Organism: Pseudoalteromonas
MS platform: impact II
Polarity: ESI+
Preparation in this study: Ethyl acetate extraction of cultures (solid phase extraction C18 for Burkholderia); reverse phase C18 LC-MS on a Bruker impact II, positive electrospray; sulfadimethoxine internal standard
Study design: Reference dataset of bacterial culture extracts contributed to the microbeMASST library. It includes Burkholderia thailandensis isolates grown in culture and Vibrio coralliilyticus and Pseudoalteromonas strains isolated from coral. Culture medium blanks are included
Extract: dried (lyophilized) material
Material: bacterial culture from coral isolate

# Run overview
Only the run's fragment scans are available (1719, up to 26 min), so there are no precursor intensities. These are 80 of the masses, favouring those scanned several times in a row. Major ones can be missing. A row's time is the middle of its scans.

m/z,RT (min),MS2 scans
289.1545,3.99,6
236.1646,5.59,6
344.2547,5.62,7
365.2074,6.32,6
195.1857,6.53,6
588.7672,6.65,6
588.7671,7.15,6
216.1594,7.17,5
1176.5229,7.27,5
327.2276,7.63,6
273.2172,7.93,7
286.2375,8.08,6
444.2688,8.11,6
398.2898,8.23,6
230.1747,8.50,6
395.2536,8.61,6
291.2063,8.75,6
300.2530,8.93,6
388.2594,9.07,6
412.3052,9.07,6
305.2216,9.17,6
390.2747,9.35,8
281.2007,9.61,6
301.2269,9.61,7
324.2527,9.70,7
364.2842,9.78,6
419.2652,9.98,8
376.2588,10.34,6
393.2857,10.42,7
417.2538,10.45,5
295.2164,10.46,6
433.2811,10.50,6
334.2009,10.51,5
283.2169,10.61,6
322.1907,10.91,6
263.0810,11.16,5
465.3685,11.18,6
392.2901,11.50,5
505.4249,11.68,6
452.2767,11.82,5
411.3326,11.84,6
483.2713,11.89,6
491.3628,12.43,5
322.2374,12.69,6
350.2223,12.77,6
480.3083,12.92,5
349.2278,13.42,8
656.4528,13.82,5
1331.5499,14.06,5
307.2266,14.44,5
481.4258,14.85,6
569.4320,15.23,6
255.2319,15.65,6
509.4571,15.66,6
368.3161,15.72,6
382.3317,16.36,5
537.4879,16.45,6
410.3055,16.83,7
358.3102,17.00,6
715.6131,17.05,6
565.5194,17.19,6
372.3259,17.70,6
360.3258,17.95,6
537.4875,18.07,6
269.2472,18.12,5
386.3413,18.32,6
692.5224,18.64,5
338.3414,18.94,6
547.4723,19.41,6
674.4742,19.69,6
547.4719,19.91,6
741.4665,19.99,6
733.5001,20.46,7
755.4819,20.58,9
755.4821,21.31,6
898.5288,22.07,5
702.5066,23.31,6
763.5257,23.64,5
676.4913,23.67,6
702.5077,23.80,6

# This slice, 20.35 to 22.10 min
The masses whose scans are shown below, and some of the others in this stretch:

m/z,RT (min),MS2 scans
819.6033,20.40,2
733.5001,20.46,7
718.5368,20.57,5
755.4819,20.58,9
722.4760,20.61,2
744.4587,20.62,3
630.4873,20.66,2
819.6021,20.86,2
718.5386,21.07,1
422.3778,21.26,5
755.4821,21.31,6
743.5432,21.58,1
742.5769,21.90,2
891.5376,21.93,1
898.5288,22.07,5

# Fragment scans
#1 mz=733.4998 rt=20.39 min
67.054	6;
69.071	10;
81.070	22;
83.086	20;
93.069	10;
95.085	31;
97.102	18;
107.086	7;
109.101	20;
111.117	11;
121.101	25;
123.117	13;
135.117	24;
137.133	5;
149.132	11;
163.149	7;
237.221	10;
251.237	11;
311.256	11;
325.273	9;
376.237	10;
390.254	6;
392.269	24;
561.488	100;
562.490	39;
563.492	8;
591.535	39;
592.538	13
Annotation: Ion C39H74O10P+, likely [M+H]+ of C39H73O10P; structure open. Confidence 0.97. Likely class: Glycerophospholipids.
Assigned peaks:
67.054 = C5H7+
69.071 = C5H9+
81.070 = C6H9+
83.086 = C6H11+
93.069 = C7H9+
95.085 = C7H11+
97.102 = C7H13+
107.086 = C8H11+
109.101 = C8H13+
111.117 = C8H15+
121.101 = C9H13+
123.117 = C9H15+
135.117 = C10H15+
137.133 = C10H17+
149.132 = C11H17+
163.149 = C12H19+
237.221 = C16H29O+
251.237 = C17H31O+
325.273 = C20H37O3+
561.488 = C36H65O4+
591.535 = C38H71O4+

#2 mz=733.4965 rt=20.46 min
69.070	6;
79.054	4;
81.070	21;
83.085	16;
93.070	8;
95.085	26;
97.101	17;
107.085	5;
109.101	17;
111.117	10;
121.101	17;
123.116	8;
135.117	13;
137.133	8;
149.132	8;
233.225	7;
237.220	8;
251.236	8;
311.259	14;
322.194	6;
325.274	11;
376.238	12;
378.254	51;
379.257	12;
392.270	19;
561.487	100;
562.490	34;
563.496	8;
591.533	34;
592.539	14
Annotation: Ion C39H74O10P+, likely [M+H]+ of C39H73O10P; structure open. Confidence 0.95.
Assigned peaks:
69.070 = C5H9+
79.054 = C6H7+
81.070 = C6H9+
83.085 = C6H11+
93.070 = C7H9+
95.085 = C7H11+
97.101 = C7H13+
107.085 = C8H11+
109.101 = C8H13+
111.117 = C8H15+
121.101 = C9H13+
123.116 = C9H15+
135.117 = C10H15+
137.133 = C10H17+
149.132 = C11H17+
233.225 = C17H29+
237.220 = C16H29O+
251.236 = C17H31O+
311.259 = C19H35O3+
325.274 = C20H37O3+
561.487 = C36H65O4+
591.533 = C38H71O4+

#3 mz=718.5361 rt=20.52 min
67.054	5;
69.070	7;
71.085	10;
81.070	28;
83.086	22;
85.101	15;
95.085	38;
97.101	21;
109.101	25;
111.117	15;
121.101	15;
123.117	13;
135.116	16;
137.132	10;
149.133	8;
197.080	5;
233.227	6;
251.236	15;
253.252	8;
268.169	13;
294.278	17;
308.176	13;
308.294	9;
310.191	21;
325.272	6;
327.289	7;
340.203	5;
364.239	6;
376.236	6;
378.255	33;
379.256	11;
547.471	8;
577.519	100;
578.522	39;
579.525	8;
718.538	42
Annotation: PE 34:1, C39H76NO8P, [M+H]+; phosphatidylethanolamine by its class-specific fragments.
Assigned peaks:
67.054 = C5H7+
69.070 = C5H9+
71.085 = C5H11+
81.070 = C6H9+
83.086 = C6H11+
85.101 = C6H13+
95.085 = C7H11+
97.101 = C7H13+
109.101 = C8H13+
111.117 = C8H15+
121.101 = C9H13+
123.117 = C9H15+
135.116 = C10H15+
137.132 = C10H17+
149.133 = C11H17+
197.080 = C10H13O4+
233.227 = C17H29+
251.236 = C17H31O+
253.252 = C17H33O+
294.278 = C19H36NO+
308.294 = C20H38NO+
325.272 = C20H37O3+
327.289 = C20H39O3+
340.203 = C18H31NO3P+
547.471 = C35H63O4+
577.519 = C37H69O4+
718.538 = C39H77NO8P+ (precursor)

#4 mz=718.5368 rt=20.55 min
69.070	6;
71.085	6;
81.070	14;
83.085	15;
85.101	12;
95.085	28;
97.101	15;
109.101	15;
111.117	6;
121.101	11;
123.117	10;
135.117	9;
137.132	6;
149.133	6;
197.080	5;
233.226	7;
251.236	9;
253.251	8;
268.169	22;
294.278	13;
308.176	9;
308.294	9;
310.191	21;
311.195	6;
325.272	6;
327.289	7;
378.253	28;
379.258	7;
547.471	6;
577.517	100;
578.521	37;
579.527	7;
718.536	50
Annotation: phosphatidylethanolamine; PE 34:1; C39H76NO8P; [M+H]+.
Assigned peaks:
69.070 = C5H9+
71.085 = C5H11+
81.070 = C6H9+
83.085 = C6H11+
85.101 = C6H13+
95.085 = C7H11+
97.101 = C7H13+
109.101 = C8H13+
111.117 = C8H15+
121.101 = C9H13+
123.117 = C9H15+
135.117 = C10H15+
137.132 = C10H17+
149.133 = C11H17+
233.226 = C17H29+
251.236 = C17H31O+
253.251 = C17H33O+
268.169 = C18H22NO+
294.278 = C19H36NO+
308.294 = C20H38NO+
325.272 = C20H37O3+
327.289 = C20H39O3+
547.471 = C35H63O4+
577.517 = C37H69O4+
718.536 = C39H77NO8P+ (precursor)

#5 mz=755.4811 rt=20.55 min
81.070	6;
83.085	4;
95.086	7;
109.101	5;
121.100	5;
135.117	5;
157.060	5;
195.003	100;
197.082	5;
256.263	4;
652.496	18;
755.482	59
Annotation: Ion C39H73NaO10P+, likely [M+Na]+ of C39H73O10P; structure open. Confidence 0.85. Likely class: Glycerophospholipids.
Assigned peaks:
81.070 = C6H9+
83.085 = C6H11+
95.086 = C7H11+
109.101 = C8H13+
121.100 = C9H13+
135.117 = C10H15+
195.003 = C3H9NaO6P+
197.082 = C10H13O4+
755.482 = C39H73NaO10P+ (precursor)

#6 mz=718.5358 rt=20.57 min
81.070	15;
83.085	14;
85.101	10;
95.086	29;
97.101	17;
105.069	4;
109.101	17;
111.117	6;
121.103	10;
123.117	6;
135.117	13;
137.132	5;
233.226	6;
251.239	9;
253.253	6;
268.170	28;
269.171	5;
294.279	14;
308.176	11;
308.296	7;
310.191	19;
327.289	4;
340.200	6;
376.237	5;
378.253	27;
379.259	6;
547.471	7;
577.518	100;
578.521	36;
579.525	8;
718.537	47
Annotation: [M+H]+ of PE 34:1, C39H76NO8P (rule-based lipid annotation).
Assigned peaks:
81.070 = C6H9+
83.085 = C6H11+
85.101 = C6H13+
95.086 = C7H11+
97.101 = C7H13+
109.101 = C8H13+
111.117 = C8H15+
123.117 = C9H15+
135.117 = C10H15+
137.132 = C10H17+
233.226 = C17H29+
253.253 = C17H33O+
268.170 = C18H22NO+
294.279 = C19H36NO+
308.296 = C20H38NO+
327.289 = C20H39O3+
547.471 = C35H63O4+
577.518 = C37H69O4+
718.537 = C39H77NO8P+ (precursor)

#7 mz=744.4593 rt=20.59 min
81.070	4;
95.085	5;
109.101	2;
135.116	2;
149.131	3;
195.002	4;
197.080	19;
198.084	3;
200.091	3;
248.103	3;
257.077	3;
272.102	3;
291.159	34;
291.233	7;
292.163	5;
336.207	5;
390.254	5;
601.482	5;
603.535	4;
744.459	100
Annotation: Small ions: 135.116 C10H15+, 109.101 C8H13+, 95.085 C7H11+, 81.070 C6H9+. No formula scored well. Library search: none.

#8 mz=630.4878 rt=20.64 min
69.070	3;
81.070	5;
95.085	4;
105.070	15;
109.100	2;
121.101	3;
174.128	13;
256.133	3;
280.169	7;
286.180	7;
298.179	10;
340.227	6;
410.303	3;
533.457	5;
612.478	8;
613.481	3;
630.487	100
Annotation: Precursor ion composition C42H64NO3+; no structure assigned.
Assigned peaks:
69.070 = C5H9+
81.070 = C6H9+
95.085 = C7H11+
105.070 = C8H9+
109.100 = C8H13+
121.101 = C9H13+
174.128 = C12H16N+
256.133 = C16H18NO2+
280.169 = C19H22NO+
286.180 = C18H24NO2+
298.179 = C19H24NO2+
340.227 = C22H30NO2+
410.303 = C27H40NO2+
533.457 = C37H59NO+•
612.478 = C42H62NO2+ (H2O lost)
630.487 = C42H64NO3+ (precursor)

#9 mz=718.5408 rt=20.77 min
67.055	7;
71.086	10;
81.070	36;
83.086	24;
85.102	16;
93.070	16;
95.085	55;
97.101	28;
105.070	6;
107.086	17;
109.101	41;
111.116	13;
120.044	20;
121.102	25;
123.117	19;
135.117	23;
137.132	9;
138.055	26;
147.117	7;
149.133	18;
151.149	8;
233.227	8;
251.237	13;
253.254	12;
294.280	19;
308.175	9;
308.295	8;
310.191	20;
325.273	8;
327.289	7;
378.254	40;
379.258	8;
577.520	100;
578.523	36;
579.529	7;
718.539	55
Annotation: [M+H]+ of PE 34:1, C39H76NO8P (rule-based lipid annotation).
Assigned peaks:
67.055 = C5H7+
71.086 = C5H11+
81.070 = C6H9+
83.086 = C6H11+
85.102 = C6H13+
93.070 = C7H9+
95.085 = C7H11+
97.101 = C7H13+
105.070 = C8H9+
107.086 = C8H11+
109.101 = C8H13+
111.116 = C8H15+
120.044 = C7H6NO+
121.102 = C9H13+
123.117 = C9H15+
135.117 = C10H15+
137.132 = C10H17+
138.055 = C7H8NO2+
147.117 = C11H15+
149.133 = C11H17+
151.149 = C11H19+
233.227 = C17H29+
251.237 = C17H31O+
294.280 = C19H36NO+
308.295 = C20H38NO+
325.273 = C20H37O3+
327.289 = C20H39O3+
577.520 = C37H69O4+
718.539 = C39H77NO8P+ (precursor)

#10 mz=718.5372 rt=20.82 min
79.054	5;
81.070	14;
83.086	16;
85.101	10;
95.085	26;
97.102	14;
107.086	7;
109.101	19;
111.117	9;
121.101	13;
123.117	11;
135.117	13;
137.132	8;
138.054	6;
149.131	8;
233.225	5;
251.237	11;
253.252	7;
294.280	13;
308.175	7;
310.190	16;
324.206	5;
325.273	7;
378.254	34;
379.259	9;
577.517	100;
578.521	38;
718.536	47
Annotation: [M+H]+ of PE 34:1, C39H76NO8P (rule-based lipid annotation).
Assigned peaks:
79.054 = C6H7+
81.070 = C6H9+
83.086 = C6H11+
85.101 = C6H13+
95.085 = C7H11+
97.102 = C7H13+
107.086 = C8H11+
109.101 = C8H13+
111.117 = C8H15+
121.101 = C9H13+
123.117 = C9H15+
135.117 = C10H15+
137.132 = C10H17+
251.237 = C17H31O+
253.252 = C17H33O+
294.280 = C19H36NO+
325.273 = C20H37O3+
577.517 = C37H69O4+
718.536 = C39H77NO8P+ (precursor)

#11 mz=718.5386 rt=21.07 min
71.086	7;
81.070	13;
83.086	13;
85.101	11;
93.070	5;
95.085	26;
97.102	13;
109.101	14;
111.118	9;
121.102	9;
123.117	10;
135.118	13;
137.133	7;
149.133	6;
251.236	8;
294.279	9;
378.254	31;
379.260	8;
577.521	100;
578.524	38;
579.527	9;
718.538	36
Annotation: PE 34:1, C39H76NO8P, [M+H]+; phosphatidylethanolamine by its class-specific fragments.
Assigned peaks:
71.086 = C5H11+
81.070 = C6H9+
83.086 = C6H11+
85.101 = C6H13+
93.070 = C7H9+
95.085 = C7H11+
97.102 = C7H13+
109.101 = C8H13+
111.118 = C8H15+
123.117 = C9H15+
135.118 = C10H15+
137.133 = C10H17+
149.133 = C11H17+
251.236 = C17H31O+
294.279 = C19H36NO+
577.521 = C37H69O4+
718.538 = C39H77NO8P+ (precursor)

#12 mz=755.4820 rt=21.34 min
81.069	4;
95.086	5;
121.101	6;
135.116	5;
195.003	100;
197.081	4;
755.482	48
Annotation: Ion C39H73NaO10P+, likely [M+Na]+ of C39H73O10P; structure open. Confidence 0.87.
Assigned peaks:
81.069 = C6H9+
95.086 = C7H11+
121.101 = C9H13+
135.116 = C10H15+
195.003 = C3H9NaO6P+
197.081 = C10H13O4+
755.482 = C39H73NaO10P+ (precursor)

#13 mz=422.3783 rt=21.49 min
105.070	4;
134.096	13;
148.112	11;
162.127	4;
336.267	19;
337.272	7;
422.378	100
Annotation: Ion C30H48N+, likely [M+H]+ of C30H47N; structure open. Confidence 0.72. Likely class: Benzene and substituted derivatives.
Assigned peaks:
105.070 = C8H9+
134.096 = C9H12N+
148.112 = C10H14N+
162.127 = C11H16N+
336.267 = C24H34N+ (C6H14 lost)
422.378 = C30H48N+ (precursor)

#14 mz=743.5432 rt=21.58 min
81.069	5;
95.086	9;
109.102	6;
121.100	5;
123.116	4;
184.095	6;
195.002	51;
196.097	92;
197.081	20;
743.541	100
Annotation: Small ions: 121.100 C9H13+, 109.102 C8H13+, 95.086 C7H11+, 81.069 C6H9+. No formula scored well. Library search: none.

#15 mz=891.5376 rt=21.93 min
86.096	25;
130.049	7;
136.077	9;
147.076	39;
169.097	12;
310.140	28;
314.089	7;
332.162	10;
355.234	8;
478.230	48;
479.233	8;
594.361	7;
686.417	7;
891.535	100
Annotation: Small ions: 147.076 C5H11N2O3+, 130.049 C5H8NO3+, 86.096 C5H12N+. Commonly read as 86.096 (leucine or isoleucine immonium), though other structures fit. No formula scored well. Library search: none.

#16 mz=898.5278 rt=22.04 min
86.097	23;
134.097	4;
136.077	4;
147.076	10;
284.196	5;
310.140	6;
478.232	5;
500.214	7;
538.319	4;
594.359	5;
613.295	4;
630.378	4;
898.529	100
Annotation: Small ions: 147.076 C5H11N2O3+, 134.097 C9H12N+, 86.097 C5H12N+. Commonly read as 86.097 (leucine or isoleucine immonium), though other structures fit. No formula scored well. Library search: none.

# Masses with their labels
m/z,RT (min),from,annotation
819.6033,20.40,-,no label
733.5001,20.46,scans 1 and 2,probably C39H73O10P [M+H]+
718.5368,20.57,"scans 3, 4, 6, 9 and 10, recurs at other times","PE 34:1, C39H76NO8P [M+H]+ (perhaps background, or a peak's tail)"
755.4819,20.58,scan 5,probably C39H73O10P [M+Na]+
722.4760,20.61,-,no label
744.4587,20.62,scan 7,no label
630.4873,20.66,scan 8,C42H64NO3+
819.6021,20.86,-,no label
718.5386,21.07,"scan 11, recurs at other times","PE 34:1, C39H76NO8P [M+H]+ (perhaps background, or a peak's tail)"
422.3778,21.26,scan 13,probably C30H47N [M+H]+
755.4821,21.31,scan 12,probably C39H73O10P [M+Na]+
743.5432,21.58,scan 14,no label
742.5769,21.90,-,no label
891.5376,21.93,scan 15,no label
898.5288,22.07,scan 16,no label